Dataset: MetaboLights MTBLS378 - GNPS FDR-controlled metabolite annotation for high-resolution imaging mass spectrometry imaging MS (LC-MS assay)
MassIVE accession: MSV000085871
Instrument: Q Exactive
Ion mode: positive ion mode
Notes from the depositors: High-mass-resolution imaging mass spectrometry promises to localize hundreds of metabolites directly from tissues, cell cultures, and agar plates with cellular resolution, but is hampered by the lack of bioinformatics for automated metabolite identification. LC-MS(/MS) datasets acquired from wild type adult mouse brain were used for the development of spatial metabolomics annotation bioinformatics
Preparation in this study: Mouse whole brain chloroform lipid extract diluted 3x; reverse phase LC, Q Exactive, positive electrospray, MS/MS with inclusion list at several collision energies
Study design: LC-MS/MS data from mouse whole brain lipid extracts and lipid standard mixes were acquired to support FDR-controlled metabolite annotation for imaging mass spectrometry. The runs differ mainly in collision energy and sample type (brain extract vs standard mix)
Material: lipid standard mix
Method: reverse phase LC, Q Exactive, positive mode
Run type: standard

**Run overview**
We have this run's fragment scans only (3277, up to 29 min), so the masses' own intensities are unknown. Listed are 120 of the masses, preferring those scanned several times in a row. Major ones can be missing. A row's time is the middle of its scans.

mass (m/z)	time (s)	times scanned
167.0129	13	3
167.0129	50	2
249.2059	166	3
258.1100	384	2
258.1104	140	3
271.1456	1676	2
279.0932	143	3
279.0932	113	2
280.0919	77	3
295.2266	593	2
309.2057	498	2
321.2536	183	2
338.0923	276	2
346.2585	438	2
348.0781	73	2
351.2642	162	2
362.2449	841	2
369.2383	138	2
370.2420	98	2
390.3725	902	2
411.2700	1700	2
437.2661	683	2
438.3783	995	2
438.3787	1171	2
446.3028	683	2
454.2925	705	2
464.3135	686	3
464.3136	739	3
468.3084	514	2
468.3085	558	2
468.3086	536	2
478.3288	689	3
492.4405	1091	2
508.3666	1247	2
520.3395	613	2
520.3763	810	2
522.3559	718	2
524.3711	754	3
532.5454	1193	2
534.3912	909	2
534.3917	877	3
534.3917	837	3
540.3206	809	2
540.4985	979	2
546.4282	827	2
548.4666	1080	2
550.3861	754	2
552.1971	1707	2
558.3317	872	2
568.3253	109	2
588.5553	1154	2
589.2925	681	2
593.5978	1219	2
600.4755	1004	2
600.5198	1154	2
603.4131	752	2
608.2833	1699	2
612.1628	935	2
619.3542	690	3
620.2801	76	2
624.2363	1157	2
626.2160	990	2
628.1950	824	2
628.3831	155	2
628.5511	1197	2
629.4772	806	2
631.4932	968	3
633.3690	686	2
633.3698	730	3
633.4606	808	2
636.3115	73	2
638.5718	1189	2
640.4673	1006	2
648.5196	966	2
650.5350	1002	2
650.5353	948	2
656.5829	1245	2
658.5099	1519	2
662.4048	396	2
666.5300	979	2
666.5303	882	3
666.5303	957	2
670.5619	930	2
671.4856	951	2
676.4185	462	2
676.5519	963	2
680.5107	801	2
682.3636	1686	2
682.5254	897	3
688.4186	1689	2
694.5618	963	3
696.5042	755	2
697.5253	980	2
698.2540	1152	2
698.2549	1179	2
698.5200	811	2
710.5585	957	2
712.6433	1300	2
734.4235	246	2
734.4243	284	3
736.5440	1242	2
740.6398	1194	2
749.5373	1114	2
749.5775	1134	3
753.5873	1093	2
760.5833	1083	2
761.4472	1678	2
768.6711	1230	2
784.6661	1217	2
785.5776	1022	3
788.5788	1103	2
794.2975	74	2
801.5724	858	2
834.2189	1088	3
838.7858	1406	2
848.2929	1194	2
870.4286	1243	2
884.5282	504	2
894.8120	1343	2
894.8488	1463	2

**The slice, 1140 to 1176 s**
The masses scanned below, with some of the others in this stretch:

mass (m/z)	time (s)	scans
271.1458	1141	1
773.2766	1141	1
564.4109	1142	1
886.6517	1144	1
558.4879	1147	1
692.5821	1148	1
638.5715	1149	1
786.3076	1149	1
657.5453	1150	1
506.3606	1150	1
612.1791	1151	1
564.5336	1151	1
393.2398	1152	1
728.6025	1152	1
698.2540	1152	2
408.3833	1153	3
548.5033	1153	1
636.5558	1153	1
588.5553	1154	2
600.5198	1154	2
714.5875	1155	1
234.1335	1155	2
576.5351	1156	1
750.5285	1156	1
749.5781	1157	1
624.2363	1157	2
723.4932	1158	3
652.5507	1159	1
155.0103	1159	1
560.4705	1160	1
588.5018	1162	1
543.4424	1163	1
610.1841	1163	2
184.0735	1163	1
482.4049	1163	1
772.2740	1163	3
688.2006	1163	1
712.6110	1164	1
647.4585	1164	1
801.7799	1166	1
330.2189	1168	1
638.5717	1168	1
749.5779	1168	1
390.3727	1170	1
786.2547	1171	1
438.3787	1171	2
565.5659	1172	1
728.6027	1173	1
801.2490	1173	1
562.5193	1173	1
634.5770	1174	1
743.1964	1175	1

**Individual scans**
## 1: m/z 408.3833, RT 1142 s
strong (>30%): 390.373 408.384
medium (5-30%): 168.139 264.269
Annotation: Composition C26H50NO2+; not identified further.
Peaks: 168.139 C10H18NO+; 264.269 C18H34N+ (C8H16O2 lost); 390.373 C26H48NO+ (H2O lost); 408.384 precursor

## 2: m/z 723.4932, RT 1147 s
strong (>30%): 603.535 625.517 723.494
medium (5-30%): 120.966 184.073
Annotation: C39H73NaO8P+; most likely C39H73O8P as [M+Na]+. No structure assigned.
Peaks: 603.535 C37H72NaO4+ (C2HO4P lost); 625.517 C39H70NaO4+ (H3PO4 lost); 723.494 precursor

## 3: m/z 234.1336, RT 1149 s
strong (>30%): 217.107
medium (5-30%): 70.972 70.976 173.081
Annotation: Lactone G (AA-DEG), O=C1CCCCC(=O)OCCOCCO1 or a close isomer (C10H16O5, [M+NH4]+).
Chance of each structure for C10H16O5 [M+NH4]+: Lactone G (AA-DEG), O=C1CCCCC(=O)OCCOCCO1, p=0.44; none of these, p=0.56
Peaks: 173.081 C8H13O4+ (C2H7NO lost); 217.107 C10H17O5+ (NH3 lost)

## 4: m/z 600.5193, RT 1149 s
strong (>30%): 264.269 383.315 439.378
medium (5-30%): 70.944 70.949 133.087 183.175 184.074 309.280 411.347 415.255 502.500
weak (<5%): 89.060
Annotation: Ion formula probably C35H70NO6+. A better scan would help confirm this.
Peaks: 183.175 C12H23O+; 264.269 C18H34N+; 309.280 C20H37O2+; 383.315 C23H43O4+; 411.347 C25H47O4+ (C10H23NO2 lost); 439.378 C27H51O4+ (C8H19NO2 lost); 502.500 C34H64NO+

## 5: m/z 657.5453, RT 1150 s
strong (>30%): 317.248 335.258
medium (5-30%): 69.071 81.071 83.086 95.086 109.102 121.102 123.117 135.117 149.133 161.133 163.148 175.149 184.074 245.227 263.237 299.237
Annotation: Ion formula probably C42H73O5+.
Peaks: 69.071 C5H9+; 81.071 C6H9+; 83.086 C6H11+; 95.086 C7H11+; 109.102 C8H13+; 121.102 C9H13+; 123.117 C9H15+; 135.117 C10H15+; 149.133 C11H17+; 161.133 C12H17+; 163.148 C12H19+; 175.149 C13H19+; 245.227 C18H29+; 263.237 C18H31O+; 299.237 C21H31O+; 317.248 C21H33O2+; 335.258 C21H35O3+

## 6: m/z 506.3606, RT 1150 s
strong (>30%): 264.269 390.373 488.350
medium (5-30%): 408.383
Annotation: Probably CerP 26:1;O2, C26H52NO6P, as [M+H]+.
Peaks: 264.269 C18H34N+; 408.383 C26H50NO2+ (H3PO4 lost); 488.350 C26H51NO5P+ (H2O lost)

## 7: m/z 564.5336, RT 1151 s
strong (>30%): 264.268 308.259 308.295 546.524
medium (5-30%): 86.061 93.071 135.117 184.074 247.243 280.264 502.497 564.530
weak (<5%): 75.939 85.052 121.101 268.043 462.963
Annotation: Probably Cer 36:2;O2, C36H69NO3, as [M+H]+.
Peaks: 86.061 C4H8NO+; 93.071 C7H9+; 121.101 C9H13+; 135.117 C10H15+; 247.243 C18H31+; 264.268 C18H34N+; 280.264 C18H34NO+; 308.259 C19H34NO2+; 308.295 C20H38NO+; 546.524 C36H68NO2+ (H2O lost); 564.530 precursor

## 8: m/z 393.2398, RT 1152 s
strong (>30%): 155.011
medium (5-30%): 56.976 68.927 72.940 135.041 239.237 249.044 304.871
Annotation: Ion formula probably C19H38O6P+.
Chance of each structure for C19H37O6P [M+H]+: CPA(16:0/0:0), CCCCCCCCCCCCCCCC(=O)OCC1COP(=O)(O)O1, p=0.43; none of these, p=0.57
Peaks: 155.011 C3H8O5P+; 239.237 C16H31O+ (C3H7O5P lost)

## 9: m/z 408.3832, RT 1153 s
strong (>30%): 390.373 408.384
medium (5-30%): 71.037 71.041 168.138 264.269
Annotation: Composition C26H50NO2+; not identified further.
Peaks: 168.138 C10H18NO+; 264.269 C18H34N+ (C8H16O2 lost); 390.373 C26H48NO+ (H2O lost); 408.384 precursor

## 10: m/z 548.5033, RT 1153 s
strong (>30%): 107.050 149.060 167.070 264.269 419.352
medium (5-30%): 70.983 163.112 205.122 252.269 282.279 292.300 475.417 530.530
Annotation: Level 3: Cer 18:1;O2/17:2 | C35H65NO3 | [M+H]+.
Peaks: 107.050 C7H7O+; 149.060 C9H9O2+; 163.112 C11H15O+; 167.070 C9H11O3+; 205.122 C13H17O2+; 252.269 C17H34N+; 264.269 C18H34N+; 282.279 C18H36NO+; 292.300 C20H38N+; 419.352 C27H47O3+ (C8H19N lost); 475.417 C31H55O3+ (C4H11N lost)

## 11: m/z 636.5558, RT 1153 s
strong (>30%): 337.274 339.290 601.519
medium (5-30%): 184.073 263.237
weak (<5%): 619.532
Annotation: Lipid: DG 18:1_18:2 (C39H70O5, [M+NH4]+).
Peaks: 263.237 C18H31O+; 337.274 C21H37O3+; 339.290 C21H39O3+; 601.519 C39H69O4+ (H2O + NH3 lost); 619.532 C39H71O5+ (NH3 lost)

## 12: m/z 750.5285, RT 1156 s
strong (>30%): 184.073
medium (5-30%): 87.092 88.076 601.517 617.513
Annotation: Ion formula probably C39H77NO10P+.
Peaks: 88.076 C4H10NO+

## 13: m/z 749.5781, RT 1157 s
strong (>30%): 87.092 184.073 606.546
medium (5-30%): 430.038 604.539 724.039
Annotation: Low-mass fragments fit 87.092 C4H11N2+. Candidate ion formulas, none certain: C40H82N2O8P+ 0.10.

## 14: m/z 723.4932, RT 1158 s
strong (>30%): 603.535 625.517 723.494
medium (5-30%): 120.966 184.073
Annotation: C39H73NaO8P+; most likely C39H73O8P as [M+Na]+. No structure assigned.
Peaks: 603.535 C37H72NaO4+ (C2HO4P lost); 625.517 C39H70NaO4+ (H3PO4 lost); 723.494 precursor

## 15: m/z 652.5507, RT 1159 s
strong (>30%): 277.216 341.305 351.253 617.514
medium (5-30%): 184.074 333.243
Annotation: Composition C39H74NO6+; not identified further.
Peaks: 277.216 C18H29O2+; 333.243 C21H33O3+; 341.305 C21H41O3+; 351.253 C21H35O4+; 617.514 C39H69O5+ (H2O + NH3 lost)

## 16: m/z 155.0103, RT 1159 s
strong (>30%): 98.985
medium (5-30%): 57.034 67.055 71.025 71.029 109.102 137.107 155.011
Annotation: Composition C3H8O5P+; not identified further.
Peaks: 57.034 C3H5O+ (H3PO4 lost); 98.985 H4O4P+ (C3H4O lost); 155.011 precursor

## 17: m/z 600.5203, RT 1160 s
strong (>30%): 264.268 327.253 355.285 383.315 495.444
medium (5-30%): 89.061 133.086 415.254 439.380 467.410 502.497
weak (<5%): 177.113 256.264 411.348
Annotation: Composition C35H70NO6+; not identified further.
Peaks: 256.264 C16H34NO+; 264.268 C18H34N+; 327.253 C19H35O4+; 355.285 C21H39O4+; 411.348 C25H47O4+ (C10H23NO2 lost); 439.380 C27H51O4+ (C8H19NO2 lost); 467.410 C29H55O4+ (C6H15NO2 lost); 495.444 C31H59O4+ (C4H11NO2 lost)

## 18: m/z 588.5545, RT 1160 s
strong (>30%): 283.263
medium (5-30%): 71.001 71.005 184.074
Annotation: Candidate ion formulas, none certain: C35H74NO5+ 0.38.

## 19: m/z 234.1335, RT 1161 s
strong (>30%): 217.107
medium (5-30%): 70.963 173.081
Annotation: Lactone G (AA-DEG), O=C1CCCCC(=O)OCCOCCO1 or a close isomer (C10H16O5, [M+NH4]+).
Chance of each structure for C10H16O5 [M+NH4]+: Lactone G (AA-DEG), O=C1CCCCC(=O)OCCOCCO1, p=0.45; none of these, p=0.55
Peaks: 173.081 C8H13O4+ (C2H7NO lost); 217.107 C10H17O5+ (NH3 lost)

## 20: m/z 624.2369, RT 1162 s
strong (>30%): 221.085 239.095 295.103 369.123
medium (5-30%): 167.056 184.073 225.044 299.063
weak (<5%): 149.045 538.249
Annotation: Likely siloxane background ion.

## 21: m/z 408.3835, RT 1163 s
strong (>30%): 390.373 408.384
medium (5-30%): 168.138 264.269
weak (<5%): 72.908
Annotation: Composition C26H50NO2+; not identified further.
Peaks: 168.138 C10H18NO+; 264.269 C18H34N+ (C8H16O2 lost); 390.373 C26H48NO+ (H2O lost); 408.384 precursor

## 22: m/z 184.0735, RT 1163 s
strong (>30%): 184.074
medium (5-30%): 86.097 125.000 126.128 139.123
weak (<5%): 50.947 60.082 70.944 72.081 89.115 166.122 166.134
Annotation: Composition C5H15NO4P+; not identified further.
Chance of each structure for C5H14NO4P [M]+: Phosphocholine, C[N+](C)(C)CCOP(=O)([O-])O, p=0.44; none of these, p=0.56
Peaks: 60.082 C3H10N+ (C2H5O4P lost); 72.081 C4H10N+ (CH5O4P lost); 86.097 C5H12N+ (H3PO4 lost); 125.000 C2H6O4P+ (C3H9N lost)

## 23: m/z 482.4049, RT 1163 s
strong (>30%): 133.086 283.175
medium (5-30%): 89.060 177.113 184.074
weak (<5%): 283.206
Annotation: C25H56NO7+; most likely C25H52O7 as [M+NH4]+. No structure assigned.
Chance of each structure for C25H52O7 [M+NH4]+: CCCCCCCCCCCCCOCCOCCOCCOCCOCCOCCO, p=0.15; CCCCCCCCCCCC(C)OCCOCCOCCOCCOCCOCCO (in silico), p=0.08; none of these, p=0.77
Peaks: 283.175 C12H27O7+ (C13H29N lost)

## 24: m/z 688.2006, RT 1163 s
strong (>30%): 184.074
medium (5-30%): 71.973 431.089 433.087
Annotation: Candidate ion formulas, none certain: C34H35NNaO13+ 0.53. The first would be C34H35NO13 as [M+Na]+.

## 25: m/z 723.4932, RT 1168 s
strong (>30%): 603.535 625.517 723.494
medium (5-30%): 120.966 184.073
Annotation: C39H73NaO8P+; most likely C39H73O8P as [M+Na]+. No structure assigned.
Peaks: 603.535 C37H72NaO4+ (C2HO4P lost); 625.517 C39H70NaO4+ (H3PO4 lost); 723.494 precursor

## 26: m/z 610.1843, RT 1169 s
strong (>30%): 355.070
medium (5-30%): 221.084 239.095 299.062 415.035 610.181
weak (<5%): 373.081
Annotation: Likely siloxane background ion.

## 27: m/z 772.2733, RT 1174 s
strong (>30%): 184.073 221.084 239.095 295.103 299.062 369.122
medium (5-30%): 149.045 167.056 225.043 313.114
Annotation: Likely siloxane background ion. A better scan would help confirm this.

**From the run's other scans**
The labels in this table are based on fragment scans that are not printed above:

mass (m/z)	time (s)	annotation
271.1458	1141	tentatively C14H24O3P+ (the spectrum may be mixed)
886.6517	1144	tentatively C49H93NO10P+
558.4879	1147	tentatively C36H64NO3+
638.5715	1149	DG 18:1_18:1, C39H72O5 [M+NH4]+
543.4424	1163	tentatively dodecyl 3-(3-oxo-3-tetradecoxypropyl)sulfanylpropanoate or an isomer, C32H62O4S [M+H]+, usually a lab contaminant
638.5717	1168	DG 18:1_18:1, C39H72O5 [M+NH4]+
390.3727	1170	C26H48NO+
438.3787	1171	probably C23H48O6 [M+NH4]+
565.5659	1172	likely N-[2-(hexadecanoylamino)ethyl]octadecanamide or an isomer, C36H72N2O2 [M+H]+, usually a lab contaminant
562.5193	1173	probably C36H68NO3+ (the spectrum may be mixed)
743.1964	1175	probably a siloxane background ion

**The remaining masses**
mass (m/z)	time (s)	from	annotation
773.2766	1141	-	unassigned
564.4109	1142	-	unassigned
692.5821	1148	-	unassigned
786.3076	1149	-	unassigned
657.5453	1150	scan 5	tentatively C42H73O5+
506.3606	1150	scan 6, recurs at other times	likely CerP 26:1;O2, C26H52NO6P [M+H]+, often an added standard (perhaps background, or a peak's tail)
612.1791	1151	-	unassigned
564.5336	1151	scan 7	likely Cer 36:2;O2, C36H69NO3 [M+H]+
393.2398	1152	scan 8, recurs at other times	tentatively C19H38O6P+ (perhaps background, or a peak's tail)
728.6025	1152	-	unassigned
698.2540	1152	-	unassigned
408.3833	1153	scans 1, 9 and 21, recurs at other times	C26H50NO2+ (perhaps background, or a peak's tail)
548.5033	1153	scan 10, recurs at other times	Cer 18:1;O2/17:2, C35H65NO3 [M+H]+ (perhaps background, or a peak's tail)
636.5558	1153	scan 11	DG 18:1_18:2, C39H70O5 [M+NH4]+
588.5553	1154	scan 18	unassigned
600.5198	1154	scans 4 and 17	tentatively C35H70NO6+
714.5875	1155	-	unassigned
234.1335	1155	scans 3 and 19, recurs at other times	Lactone G (AA-DEG) or an isomer, C10H16O5 [M+NH4]+, usually a lab contaminant (perhaps background, or a peak's tail)
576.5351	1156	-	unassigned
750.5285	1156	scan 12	tentatively C39H77NO10P+
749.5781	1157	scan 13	unassigned
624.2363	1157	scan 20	probably a siloxane background ion
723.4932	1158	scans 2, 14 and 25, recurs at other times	probably C39H73O8P [M+Na]+ (perhaps background, or a peak's tail)
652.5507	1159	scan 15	C39H74NO6+
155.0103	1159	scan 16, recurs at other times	C3H8O5P+ (perhaps background, or a peak's tail)
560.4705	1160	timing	probably [M+NH4]+ of the molecule that gives 543.4424 (C32H62O4S), usually a lab contaminant
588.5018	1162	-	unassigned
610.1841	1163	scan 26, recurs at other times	probably a siloxane background ion (perhaps background, or a peak's tail)
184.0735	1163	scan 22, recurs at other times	C5H15NO4P+ (perhaps background, or a peak's tail)
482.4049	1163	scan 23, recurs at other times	probably C25H52O7 [M+NH4]+ (perhaps background, or a peak's tail)
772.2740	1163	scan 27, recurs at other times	probably a siloxane background ion (perhaps background, or a peak's tail)
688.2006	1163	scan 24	unassigned
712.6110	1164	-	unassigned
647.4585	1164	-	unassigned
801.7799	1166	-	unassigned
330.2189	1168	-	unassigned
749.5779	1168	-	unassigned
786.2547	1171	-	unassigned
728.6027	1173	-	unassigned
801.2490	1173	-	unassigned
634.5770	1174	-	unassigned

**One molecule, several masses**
- At 1163 s, 2 masses probably come from one molecule, tentatively dodecyl 3-(3-oxo-3-tetradecoxypropyl)sulfanylpropanoate or an isomer (C32H62O4S), usually a lab contaminant: 543.4424 [M+H]+ and 560.4705 [M+NH4]+.